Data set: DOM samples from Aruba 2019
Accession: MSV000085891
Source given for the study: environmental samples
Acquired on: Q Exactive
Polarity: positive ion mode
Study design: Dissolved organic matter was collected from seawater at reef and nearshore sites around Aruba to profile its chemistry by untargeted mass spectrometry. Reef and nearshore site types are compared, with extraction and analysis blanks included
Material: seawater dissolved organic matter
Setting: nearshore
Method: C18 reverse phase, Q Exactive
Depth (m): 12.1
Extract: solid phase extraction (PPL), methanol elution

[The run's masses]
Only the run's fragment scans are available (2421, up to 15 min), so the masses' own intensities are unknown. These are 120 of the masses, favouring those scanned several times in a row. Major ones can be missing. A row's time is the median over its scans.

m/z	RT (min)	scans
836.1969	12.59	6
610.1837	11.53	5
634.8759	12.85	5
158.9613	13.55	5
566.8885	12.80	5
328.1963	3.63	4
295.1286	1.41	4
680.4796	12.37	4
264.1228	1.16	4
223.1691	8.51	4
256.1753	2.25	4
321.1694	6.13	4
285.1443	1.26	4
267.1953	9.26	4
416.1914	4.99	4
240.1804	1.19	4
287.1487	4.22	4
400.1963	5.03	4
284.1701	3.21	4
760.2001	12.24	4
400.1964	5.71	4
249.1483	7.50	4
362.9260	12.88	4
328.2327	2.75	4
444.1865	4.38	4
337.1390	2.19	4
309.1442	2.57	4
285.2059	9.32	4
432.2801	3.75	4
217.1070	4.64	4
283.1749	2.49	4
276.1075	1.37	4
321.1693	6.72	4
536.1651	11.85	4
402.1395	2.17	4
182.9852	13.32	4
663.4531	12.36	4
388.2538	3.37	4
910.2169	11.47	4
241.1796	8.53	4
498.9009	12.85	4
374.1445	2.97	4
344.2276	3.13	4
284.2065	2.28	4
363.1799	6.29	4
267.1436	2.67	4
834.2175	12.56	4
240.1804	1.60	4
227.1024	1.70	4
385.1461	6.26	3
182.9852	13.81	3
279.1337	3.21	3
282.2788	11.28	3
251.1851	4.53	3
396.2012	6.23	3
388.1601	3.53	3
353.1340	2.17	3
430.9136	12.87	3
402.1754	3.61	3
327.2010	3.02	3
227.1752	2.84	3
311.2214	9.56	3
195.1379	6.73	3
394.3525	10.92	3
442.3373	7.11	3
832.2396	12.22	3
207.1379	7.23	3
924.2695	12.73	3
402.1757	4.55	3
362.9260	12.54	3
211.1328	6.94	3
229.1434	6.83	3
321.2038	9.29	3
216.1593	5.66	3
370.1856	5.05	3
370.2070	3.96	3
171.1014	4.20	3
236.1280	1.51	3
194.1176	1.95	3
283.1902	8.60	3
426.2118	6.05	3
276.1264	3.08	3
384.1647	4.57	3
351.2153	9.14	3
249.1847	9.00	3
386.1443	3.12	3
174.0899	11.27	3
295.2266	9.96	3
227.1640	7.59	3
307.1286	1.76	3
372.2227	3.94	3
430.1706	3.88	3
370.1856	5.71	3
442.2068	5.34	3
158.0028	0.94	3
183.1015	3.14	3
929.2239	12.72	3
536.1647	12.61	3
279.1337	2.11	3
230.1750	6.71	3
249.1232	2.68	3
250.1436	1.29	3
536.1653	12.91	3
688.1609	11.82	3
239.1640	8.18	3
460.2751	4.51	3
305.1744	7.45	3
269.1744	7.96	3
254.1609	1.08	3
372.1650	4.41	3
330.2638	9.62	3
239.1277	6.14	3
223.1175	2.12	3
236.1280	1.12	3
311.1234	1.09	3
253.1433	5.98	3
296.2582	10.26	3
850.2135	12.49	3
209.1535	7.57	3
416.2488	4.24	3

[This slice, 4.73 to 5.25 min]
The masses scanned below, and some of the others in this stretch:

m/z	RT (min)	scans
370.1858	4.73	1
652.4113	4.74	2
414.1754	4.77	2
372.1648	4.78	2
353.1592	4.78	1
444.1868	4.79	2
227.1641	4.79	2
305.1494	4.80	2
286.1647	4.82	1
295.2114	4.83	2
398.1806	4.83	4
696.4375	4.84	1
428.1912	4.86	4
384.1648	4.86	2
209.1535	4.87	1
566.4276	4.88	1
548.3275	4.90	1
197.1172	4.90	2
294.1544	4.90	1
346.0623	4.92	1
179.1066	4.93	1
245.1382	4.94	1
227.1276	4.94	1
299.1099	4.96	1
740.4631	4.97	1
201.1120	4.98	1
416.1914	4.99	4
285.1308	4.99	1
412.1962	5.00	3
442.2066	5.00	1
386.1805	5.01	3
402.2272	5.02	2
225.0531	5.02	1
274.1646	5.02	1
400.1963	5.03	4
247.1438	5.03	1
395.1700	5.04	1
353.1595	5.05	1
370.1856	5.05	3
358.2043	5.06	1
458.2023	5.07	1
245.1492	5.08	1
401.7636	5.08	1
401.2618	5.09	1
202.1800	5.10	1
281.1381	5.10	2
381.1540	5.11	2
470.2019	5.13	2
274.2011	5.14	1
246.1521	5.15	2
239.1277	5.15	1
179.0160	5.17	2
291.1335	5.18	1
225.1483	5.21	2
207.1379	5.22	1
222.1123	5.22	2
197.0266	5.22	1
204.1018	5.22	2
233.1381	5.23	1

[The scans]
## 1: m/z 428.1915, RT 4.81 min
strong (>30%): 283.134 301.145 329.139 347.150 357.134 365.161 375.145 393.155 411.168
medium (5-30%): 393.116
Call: C20H30NO9+; most likely C20H26O9 as [M+NH4]+. No structure assigned.
Peak assignments: 283.134 C18H19O3+; 301.145 C18H21O4+; 329.139 C19H21O5+; 347.150 C19H23O6+; 357.134 C20H21O6+; 365.161 C19H25O7+; 375.145 C20H23O7+; 393.155 C20H25O8+

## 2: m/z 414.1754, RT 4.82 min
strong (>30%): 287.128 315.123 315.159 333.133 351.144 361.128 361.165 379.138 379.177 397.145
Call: C19H28NO9+; most likely C19H24O9 as [M+NH4]+. No structure assigned.
Peak assignments: 287.128 C17H19O4+; 315.123 C18H19O5+; 333.133 C18H21O6+; 351.144 C18H23O7+; 361.128 C19H21O7+; 379.138 C19H23O8+

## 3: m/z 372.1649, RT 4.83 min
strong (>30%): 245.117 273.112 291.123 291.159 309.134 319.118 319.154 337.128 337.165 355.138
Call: C17H26NO8+; most likely C17H22O8 as [M+NH4]+. No structure assigned.
Peak assignments: 245.117 C15H17O3+; 273.112 C16H17O4+; 291.123 C16H19O5+; 309.134 C16H21O6+; 319.118 C17H19O6+; 337.128 C17H21O7+; 355.138 C17H23O8+

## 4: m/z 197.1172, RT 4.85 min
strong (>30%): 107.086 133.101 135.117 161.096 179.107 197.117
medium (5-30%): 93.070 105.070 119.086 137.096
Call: Loliolide, C11H16O3, [M+H]+, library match (level 2). SMILES CC1(C)CC(O)CC2(C)OC(=O)C=C12. Class: Organoheterocyclic compounds > Benzofurans.
Peak assignments: 93.070 C7H9+; 105.070 C8H9+; 107.086 C8H11+; 119.086 C9H11+; 133.101 C10H13+; 135.117 C10H15+; 137.096 C9H13O+; 161.096 C11H13O+; 179.107 C11H15O2+; 197.117 C11H17O3+ precursor

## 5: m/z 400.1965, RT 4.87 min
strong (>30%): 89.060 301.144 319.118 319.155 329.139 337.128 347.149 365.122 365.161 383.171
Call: C19H30NO8+; most likely C19H26O8 as [M+NH4]+. No structure assigned.
Peak assignments: 89.060 C4H9O2+; 301.144 C18H21O4+; 319.118 C17H19O6+; 319.155 C18H23O5+; 329.139 C19H21O5+; 337.128 C17H21O7+; 347.149 C19H23O6+; 365.161 C19H25O7+; 383.171 C19H27O8+

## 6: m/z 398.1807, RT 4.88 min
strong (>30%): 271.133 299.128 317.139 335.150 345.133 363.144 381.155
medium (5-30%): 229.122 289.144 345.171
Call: C19H28NO8+; most likely C19H24O8 as [M+NH4]+. No structure assigned.
Peak assignments: 229.122 C15H17O2+; 271.133 C17H19O3+; 289.144 C17H21O4+; 299.128 C18H19O4+; 317.139 C18H21O5+; 335.150 C18H23O6+; 345.133 C19H21O6+; 363.144 C19H23O7+; 381.155 C19H25O8+

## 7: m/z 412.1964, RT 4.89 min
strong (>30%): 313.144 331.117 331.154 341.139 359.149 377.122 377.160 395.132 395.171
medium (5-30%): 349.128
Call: C20H30NO8+; most likely C20H26O8 as [M+NH4]+. No structure assigned.
Peak assignments: 313.144 C19H21O4+; 331.117 C18H19O6+; 331.154 C19H23O5+; 341.139 C20H21O5+; 349.128 C18H21O7+; 359.149 C20H23O6+; 377.160 C20H25O7+; 395.171 C20H27O8+

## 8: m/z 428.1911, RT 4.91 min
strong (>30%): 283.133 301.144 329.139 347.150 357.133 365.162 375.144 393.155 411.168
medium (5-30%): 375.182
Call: C20H30NO9+; most likely C20H26O9 as [M+NH4]+. No structure assigned.
Peak assignments: 283.133 C18H19O3+; 301.144 C18H21O4+; 329.139 C19H21O5+; 347.150 C19H23O6+; 357.133 C20H21O6+; 375.144 C20H23O7+; 393.155 C20H25O8+

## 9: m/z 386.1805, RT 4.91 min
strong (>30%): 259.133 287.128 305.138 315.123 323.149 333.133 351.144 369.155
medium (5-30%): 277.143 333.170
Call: C18H28NO8+; most likely C18H24O8 as [M+NH4]+. No structure assigned.
Peak assignments: 259.133 C16H19O3+; 277.143 C16H21O4+; 287.128 C17H19O4+; 305.138 C17H21O5+; 315.123 C18H19O5+; 323.149 C17H23O6+; 333.133 C18H21O6+; 351.144 C18H23O7+; 369.155 C18H25O8+

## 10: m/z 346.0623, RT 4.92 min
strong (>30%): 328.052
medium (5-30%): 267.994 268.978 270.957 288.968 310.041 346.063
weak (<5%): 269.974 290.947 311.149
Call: Mass differences fit H2O to 328.052, 2 H2O to 310.041.

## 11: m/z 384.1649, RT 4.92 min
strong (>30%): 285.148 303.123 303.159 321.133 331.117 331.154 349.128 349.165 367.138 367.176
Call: C18H26NO8+; most likely C18H22O8 as [M+NH4]+. No structure assigned.
Peak assignments: 303.123 C17H19O5+; 321.133 C17H21O6+; 331.117 C18H19O6+; 349.128 C18H21O7+; 367.138 C18H23O8+

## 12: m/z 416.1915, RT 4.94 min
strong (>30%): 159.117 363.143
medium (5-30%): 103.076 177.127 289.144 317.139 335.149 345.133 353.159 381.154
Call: C19H30NO9+; most likely C19H26O9 as [M+NH4]+. No structure assigned.
Peak assignments: 103.076 C5H11O2+; 159.117 C12H15+; 177.127 C12H17O+; 289.144 C17H21O4+; 317.139 C18H21O5+; 335.149 C18H23O6+; 345.133 C19H21O6+; 353.159 C18H25O7+; 363.143 C19H23O7+; 381.154 C19H25O8+

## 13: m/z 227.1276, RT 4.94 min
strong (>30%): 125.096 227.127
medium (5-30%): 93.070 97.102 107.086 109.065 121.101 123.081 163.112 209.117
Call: C12H19O4+; most likely C12H18O4 as [M+H]+. No structure assigned.
Ranked candidates for C12H18O4 [M+H]+: 7% C#CCOC(=O)CCCCCCCC(=O)O (in silico); 4% [(2E,6E)-8-acetyloxyocta-2,6-dienyl] acetate, CC(=O)OCC=CCCC=CCOC(C)=O; 89% not listed
Peak assignments: 93.070 C7H9+; 97.102 C7H13+; 107.086 C8H11+; 109.065 C7H9O+; 121.101 C9H13+; 123.081 C8H11O+; 125.096 C8H13O+; 163.112 C11H15O+; 209.117 C12H17O3+; 227.127 C12H19O4+ precursor

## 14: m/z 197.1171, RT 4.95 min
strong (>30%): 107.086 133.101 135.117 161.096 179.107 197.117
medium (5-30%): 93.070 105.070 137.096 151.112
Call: Neutral formula C11H16O3 ([M+H]+); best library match Loliolide, SMILES CC1(C)CC(O)CC2(C)OC(=O)C=C12. Class: Organoheterocyclic compounds / Benzofurans.
Peak assignments: 93.070 C7H9+; 105.070 C8H9+; 107.086 C8H11+; 133.101 C10H13+; 135.117 C10H15+; 137.096 C9H13O+; 151.112 C10H15O+; 161.096 C11H13O+; 179.107 C11H15O2+; 197.117 C11H17O3+ precursor

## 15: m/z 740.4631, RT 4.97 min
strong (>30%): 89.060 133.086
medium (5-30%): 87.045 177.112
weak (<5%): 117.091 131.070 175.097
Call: [M+NH4]+ of C32H66O17, probably HO-PEG16-OH, OCCOCCOCCOCCOCCOCCOCCOCCOCCOCCOCCOCCOCCOCCOCCOCCO. Class: Organooxygen compounds.
Ranked candidates for C32H66O17 [M+NH4]+: 84% HO-PEG16-OH, OCCOCCOCCOCCOCCOCCOCCOCCOCCOCCOCCOCCOCCOCCOCCOCCO; 16% not listed
Peak assignments: 87.045 C4H7O2+; 89.060 C4H9O2+ (piece *CCOCCO); 131.070 C6H11O3+; 133.086 C6H13O3+ (piece *CCOCCOCCO); 177.112 C8H17O4+ (piece *CCOCCOCCOCCO)

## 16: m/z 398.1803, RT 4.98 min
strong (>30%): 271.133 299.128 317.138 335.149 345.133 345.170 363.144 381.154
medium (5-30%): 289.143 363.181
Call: C19H28NO8+; most likely C19H24O8 as [M+NH4]+. No structure assigned.
Peak assignments: 271.133 C17H19O3+; 289.143 C17H21O4+; 299.128 C18H19O4+; 317.138 C18H21O5+; 335.149 C18H23O6+; 345.133 C19H21O6+; 363.144 C19H23O7+; 381.154 C19H25O8+

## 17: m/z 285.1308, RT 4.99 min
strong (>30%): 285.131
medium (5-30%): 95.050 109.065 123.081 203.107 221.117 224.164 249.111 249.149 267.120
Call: The ion is C12H22NaO6+. This ion alone may not settle the call.
Peak assignments: 95.050 C6H7O+; 109.065 C7H9O+; 123.081 C8H11O+; 267.120 C12H20NaO5+; 285.131 C12H22NaO6+ precursor

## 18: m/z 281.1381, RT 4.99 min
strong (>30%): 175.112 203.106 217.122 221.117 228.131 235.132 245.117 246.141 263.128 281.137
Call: C15H21O5+; most likely C15H20O5 as [M+H]+. No structure assigned.
Peak assignments: 175.112 C12H15O+; 203.106 C13H15O2+; 217.122 C14H17O2+; 221.117 C13H17O3+; 245.117 C15H17O3+; 263.128 C15H19O4+; 281.137 C15H21O5+ precursor

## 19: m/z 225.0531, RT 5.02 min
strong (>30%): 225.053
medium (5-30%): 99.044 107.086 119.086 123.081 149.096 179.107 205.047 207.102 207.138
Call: Mass differences fit HF to 205.047. Low-mass fragments fit 99.044 C5H7O2+.

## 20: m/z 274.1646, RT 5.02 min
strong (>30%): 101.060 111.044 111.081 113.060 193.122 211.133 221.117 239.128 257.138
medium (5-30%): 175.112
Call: The ion is C13H24NO5+.
Peak assignments: 101.060 C5H9O2+; 111.044 C6H7O2+; 111.081 C7H11O+; 113.060 C6H9O2+; 175.112 C12H15O+; 193.122 C12H17O2+; 211.133 C12H19O3+; 221.117 C13H17O3+; 239.128 C13H19O4+; 257.138 C13H21O5+

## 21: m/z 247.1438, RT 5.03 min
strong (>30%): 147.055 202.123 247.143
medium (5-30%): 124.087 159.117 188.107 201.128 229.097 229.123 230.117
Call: The ion is C14H19N2O2+.
Peak assignments: 147.055 C8H7N2O+; 159.117 C12H15+; 188.107 C12H14NO+; 202.123 C13H16NO+; 230.117 C14H16NO2+; 247.143 C14H19N2O2+ precursor

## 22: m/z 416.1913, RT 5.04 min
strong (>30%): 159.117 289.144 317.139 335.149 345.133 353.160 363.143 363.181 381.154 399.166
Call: C19H30NO9+; most likely C19H26O9 as [M+NH4]+. No structure assigned.
Peak assignments: 159.117 C12H15+; 289.144 C17H21O4+; 317.139 C18H21O5+; 335.149 C18H23O6+; 345.133 C19H21O6+; 353.160 C18H25O7+; 363.143 C19H23O7+; 381.154 C19H25O8+; 399.166 C19H27O9+

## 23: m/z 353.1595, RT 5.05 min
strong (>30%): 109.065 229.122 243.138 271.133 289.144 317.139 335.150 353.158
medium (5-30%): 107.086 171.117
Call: The ion is C18H25O7+.
Peak assignments: 107.086 C8H11+; 109.065 C7H9O+; 171.117 C13H15+; 229.122 C15H17O2+; 243.138 C16H19O2+; 271.133 C17H19O3+; 289.144 C17H21O4+; 317.139 C18H21O5+; 335.150 C18H23O6+; 353.158 C18H25O7+ precursor

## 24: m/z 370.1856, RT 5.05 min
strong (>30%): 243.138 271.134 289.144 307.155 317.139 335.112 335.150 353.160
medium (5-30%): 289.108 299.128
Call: C18H28NO7+; most likely C18H24O7 as [M+NH4]+. No structure assigned.
Peak assignments: 243.138 C16H19O2+; 271.134 C17H19O3+; 289.108 C16H17O5+; 289.144 C17H21O4+; 299.128 C18H19O4+; 307.155 C17H23O5+; 317.139 C18H21O5+; 335.150 C18H23O6+; 353.160 C18H25O7+

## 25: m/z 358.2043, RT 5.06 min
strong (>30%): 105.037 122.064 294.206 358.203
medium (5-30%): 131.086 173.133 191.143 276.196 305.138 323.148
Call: Tentative formulas, best first: C18H32NO4S+ 0.76. The first would be C18H31NO4S as [M+H]+. Under C18H32NO4S+: assigned ions: 294.206 C17H28NO3+, 276.196 C17H26NO2+, 191.143 C13H19O+, 173.133 C13H17+, 131.086 C10H11+, 122.064 C4H12NOS+, 105.037 C4H9OS+.

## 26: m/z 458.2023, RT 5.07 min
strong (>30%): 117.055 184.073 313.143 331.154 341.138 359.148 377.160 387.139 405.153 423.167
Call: Mass differences fit H2O + NH3 to 423.167. Low-mass fragments fit 117.055 C5H9O3+.

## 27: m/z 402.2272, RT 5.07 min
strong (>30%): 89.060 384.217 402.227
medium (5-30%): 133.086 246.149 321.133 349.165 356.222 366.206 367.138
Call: C23H32NO5+; most likely C23H31NO5 as [M+H]+. No structure assigned.
Peak assignments: 246.149 C15H20NO2+; 356.222 C22H30NO3+; 366.206 C23H28NO3+; 384.217 C23H30NO4+; 402.227 C23H32NO5+ precursor

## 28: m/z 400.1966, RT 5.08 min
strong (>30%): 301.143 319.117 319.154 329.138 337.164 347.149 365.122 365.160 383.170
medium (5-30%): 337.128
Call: C19H30NO8+; most likely C19H26O8 as [M+NH4]+. No structure assigned.
Peak assignments: 301.143 C18H21O4+; 319.117 C17H19O6+; 319.154 C18H23O5+; 329.138 C19H21O5+; 337.128 C17H21O7+; 337.164 C18H25O6+; 347.149 C19H23O6+; 365.160 C19H25O7+; 383.170 C19H27O8+

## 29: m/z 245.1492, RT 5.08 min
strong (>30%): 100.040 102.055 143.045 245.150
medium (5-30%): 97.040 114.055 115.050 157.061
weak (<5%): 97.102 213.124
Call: The ion is C11H21N2O4+.
Peak assignments: 97.040 C4H5N2O+; 97.102 C7H13+; 100.040 C4H6NO2+; 102.055 C4H8NO2+; 114.055 C5H8NO2+; 115.050 C4H7N2O2+; 143.045 C5H7N2O3+; 157.061 C6H9N2O3+; 213.124 C10H17N2O3+; 245.150 C11H21N2O4+ precursor

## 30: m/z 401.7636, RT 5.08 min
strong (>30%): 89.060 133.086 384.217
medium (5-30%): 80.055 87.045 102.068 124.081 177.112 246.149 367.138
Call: Low-mass fragments fit 133.086 C6H13O3+, 89.060 C4H9O2+, 87.045 C4H7O2+.

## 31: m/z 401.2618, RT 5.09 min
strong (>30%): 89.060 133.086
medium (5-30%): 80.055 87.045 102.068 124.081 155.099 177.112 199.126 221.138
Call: Low-mass fragments fit 133.086 C6H13O3+, 89.060 C4H9O2+, 87.045 C4H7O2+.

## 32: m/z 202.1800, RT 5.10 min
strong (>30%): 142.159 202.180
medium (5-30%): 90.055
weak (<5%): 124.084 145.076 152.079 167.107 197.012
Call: C11H24NO2+; most likely C11H23NO2 as [M+H]+. No structure assigned. Class: Carboxylic acids and derivatives.
Peak assignments: 90.055 C3H8NO2+; 142.159 C9H20N+; 202.180 C11H24NO2+ precursor

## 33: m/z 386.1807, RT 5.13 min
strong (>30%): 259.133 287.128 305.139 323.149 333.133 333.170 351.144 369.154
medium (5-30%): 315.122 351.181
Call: C18H28NO8+; most likely C18H24O8 as [M+NH4]+. No structure assigned.
Peak assignments: 259.133 C16H19O3+; 287.128 C17H19O4+; 305.139 C17H21O5+; 315.122 C18H19O5+; 323.149 C17H23O6+; 333.133 C18H21O6+; 351.144 C18H23O7+; 369.154 C18H25O8+

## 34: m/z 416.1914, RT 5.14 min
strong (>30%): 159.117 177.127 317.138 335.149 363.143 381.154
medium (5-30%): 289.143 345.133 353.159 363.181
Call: C19H30NO9+; most likely C19H26O9 as [M+NH4]+. No structure assigned.
Peak assignments: 159.117 C12H15+; 177.127 C12H17O+; 289.143 C17H21O4+; 317.138 C18H21O5+; 335.149 C18H23O6+; 345.133 C19H21O6+; 353.159 C18H25O7+; 363.143 C19H23O7+; 381.154 C19H25O8+

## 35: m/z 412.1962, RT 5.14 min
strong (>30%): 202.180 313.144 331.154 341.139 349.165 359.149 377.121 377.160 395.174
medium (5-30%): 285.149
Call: The ion is C20H30NO8+.
Peak assignments: 202.180 C11H24NO2+; 285.149 C18H21O3+; 313.144 C19H21O4+; 331.154 C19H23O5+; 341.139 C20H21O5+; 349.165 C19H25O6+; 359.149 C20H23O6+; 377.160 C20H25O7+

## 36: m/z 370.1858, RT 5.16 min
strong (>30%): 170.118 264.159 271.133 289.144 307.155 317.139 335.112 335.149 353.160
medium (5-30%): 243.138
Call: The ion is C18H28NO7+.
Peak assignments: 170.118 C9H16NO2+; 243.138 C16H19O2+; 264.159 C15H22NO3+; 271.133 C17H19O3+; 289.144 C17H21O4+; 307.155 C17H23O5+; 317.139 C18H21O5+; 335.149 C18H23O6+; 353.160 C18H25O7+

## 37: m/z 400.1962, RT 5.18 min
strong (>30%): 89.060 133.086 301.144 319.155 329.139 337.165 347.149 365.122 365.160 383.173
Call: C19H30NO8+; most likely C19H26O8 as [M+NH4]+. No structure assigned.
Peak assignments: 89.060 C4H9O2+; 133.086 C6H13O3+; 301.144 C18H21O4+; 319.155 C18H23O5+; 329.139 C19H21O5+; 337.165 C18H25O6+; 347.149 C19H23O6+; 365.160 C19H25O7+

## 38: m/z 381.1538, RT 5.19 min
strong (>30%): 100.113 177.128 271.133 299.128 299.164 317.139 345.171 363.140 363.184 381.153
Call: C19H25O8+; most likely C19H24O8 as [M+H]+. No structure assigned.
Peak assignments: 177.128 C12H17O+; 271.133 C17H19O3+; 299.128 C18H19O4+; 317.139 C18H21O5+; 381.153 C19H25O8+ precursor

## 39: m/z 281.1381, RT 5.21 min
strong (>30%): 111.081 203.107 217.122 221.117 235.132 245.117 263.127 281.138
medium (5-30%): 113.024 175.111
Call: C15H21O5+; most likely C15H20O5 as [M+H]+. No structure assigned.
Peak assignments: 111.081 C7H11O+; 113.024 C5H5O3+; 175.111 C12H15O+; 203.107 C13H15O2+; 217.122 C14H17O2+; 221.117 C13H17O3+; 235.132 C14H19O3+; 245.117 C15H17O3+; 263.127 C15H19O4+; 281.138 C15H21O5+ precursor

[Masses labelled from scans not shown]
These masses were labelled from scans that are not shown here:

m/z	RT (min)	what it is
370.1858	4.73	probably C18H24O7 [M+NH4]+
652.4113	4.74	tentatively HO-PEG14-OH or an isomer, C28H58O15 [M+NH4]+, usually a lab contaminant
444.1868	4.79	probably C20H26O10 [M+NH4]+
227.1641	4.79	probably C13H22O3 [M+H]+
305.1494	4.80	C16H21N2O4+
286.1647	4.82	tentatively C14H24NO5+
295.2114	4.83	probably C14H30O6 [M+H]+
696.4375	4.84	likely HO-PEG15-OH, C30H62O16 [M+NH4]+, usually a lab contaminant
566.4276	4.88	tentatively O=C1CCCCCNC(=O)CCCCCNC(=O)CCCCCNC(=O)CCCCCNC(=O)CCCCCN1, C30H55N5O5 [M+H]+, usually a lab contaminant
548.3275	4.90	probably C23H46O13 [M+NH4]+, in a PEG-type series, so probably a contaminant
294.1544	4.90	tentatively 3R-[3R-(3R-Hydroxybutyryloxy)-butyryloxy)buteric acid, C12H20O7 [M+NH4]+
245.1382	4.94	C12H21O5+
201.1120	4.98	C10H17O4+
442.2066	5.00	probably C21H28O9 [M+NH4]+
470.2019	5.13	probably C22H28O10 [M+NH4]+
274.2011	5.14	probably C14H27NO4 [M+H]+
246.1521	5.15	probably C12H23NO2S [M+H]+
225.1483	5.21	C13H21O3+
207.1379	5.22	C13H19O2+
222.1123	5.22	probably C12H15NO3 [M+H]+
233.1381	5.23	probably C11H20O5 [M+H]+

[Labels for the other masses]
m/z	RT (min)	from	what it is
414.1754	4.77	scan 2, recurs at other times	probably C19H24O9 [M+NH4]+ (perhaps background, or a peak's tail)
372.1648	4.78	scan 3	probably C17H22O8 [M+NH4]+
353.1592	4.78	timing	probably [M+H]+ of the molecule that gives 370.1858 (C18H24O7)
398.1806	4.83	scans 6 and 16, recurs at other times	probably C19H24O8 [M+NH4]+ (perhaps background, or a peak's tail)
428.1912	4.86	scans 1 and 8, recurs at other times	probably C20H26O9 [M+NH4]+ (perhaps background, or a peak's tail)
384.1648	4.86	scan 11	probably C18H22O8 [M+NH4]+
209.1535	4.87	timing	probably [M+H-H2O]+ of the molecule that gives 227.1641 (C13H22O3)
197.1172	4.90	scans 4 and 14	putatively Loliolide, C11H16O3 [M+H]+
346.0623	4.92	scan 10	unknown
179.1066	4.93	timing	probably [M+H-H2O]+ of the molecule that gives 197.1172 (putatively Loliolide)
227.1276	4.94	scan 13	probably C12H18O4 [M+H]+
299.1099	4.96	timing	probably [M+Na]+ of the molecule that gives 294.1544 (C12H20O7)
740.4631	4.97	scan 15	likely HO-PEG16-OH, C32H66O17 [M+NH4]+, usually a lab contaminant
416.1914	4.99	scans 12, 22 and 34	probably C19H26O9 [M+NH4]+
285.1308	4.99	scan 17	probably C12H22NaO6+
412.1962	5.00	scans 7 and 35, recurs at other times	probably C20H26O8 [M+NH4]+ (perhaps background, or a peak's tail)
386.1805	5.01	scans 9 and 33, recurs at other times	probably C18H24O8 [M+NH4]+ (perhaps background, or a peak's tail)
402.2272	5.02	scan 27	probably C23H31NO5 [M+H]+
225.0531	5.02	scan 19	unknown
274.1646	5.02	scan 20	C13H24NO5+
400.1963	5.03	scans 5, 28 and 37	probably C19H26O8 [M+NH4]+
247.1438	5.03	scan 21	C14H19N2O2+
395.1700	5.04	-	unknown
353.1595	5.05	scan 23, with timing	probably [M+H]+ of the molecule that gives 370.1856 (C18H24O7)
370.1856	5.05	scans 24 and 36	probably C18H24O7 [M+NH4]+
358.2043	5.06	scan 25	unknown
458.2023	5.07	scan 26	unknown
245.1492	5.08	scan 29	C11H21N2O4+
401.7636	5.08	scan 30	unknown
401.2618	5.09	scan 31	unknown
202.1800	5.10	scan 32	probably C11H23NO2 [M+H]+
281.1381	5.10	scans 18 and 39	probably C15H20O5 [M+H]+
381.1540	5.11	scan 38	probably C19H24O8 [M+H]+
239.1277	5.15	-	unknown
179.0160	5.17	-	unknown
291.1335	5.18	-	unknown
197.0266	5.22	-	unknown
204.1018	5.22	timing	probably [M+H-H2O]+ of the molecule that gives 222.1123 (C12H15NO3)

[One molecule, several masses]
- At 4.73 min, 2 masses probably come from one molecule, C18H24O7: 370.1858 [M+NH4]+ and 353.1592 [M+H]+.
- At 4.79 min, 2 masses probably come from one molecule, C13H22O3: 227.1641 [M+H]+ and 209.1535 [M+H-H2O]+.
- At 4.90 min, 2 masses probably come from one molecule, putatively Loliolide (C11H16O3): 197.1172 [M+H]+ and 179.1066 [M+H-H2O]+.
- At 4.90 min, 2 masses probably come from one molecule, tentatively 3R-[3R-(3R-Hydroxybutyryloxy)-butyryloxy)buteric acid (C12H20O7): 294.1544 [M+NH4]+ and 299.1099 [M+Na]+.
- At 5.05 min, 2 masses probably come from one molecule, C18H24O7: 370.1856 [M+NH4]+ and 353.1595 [M+H]+.
- At 5.22 min, 2 masses probably come from one molecule, C12H15NO3: 222.1123 [M+H]+ and 204.1018 [M+H-H2O]+.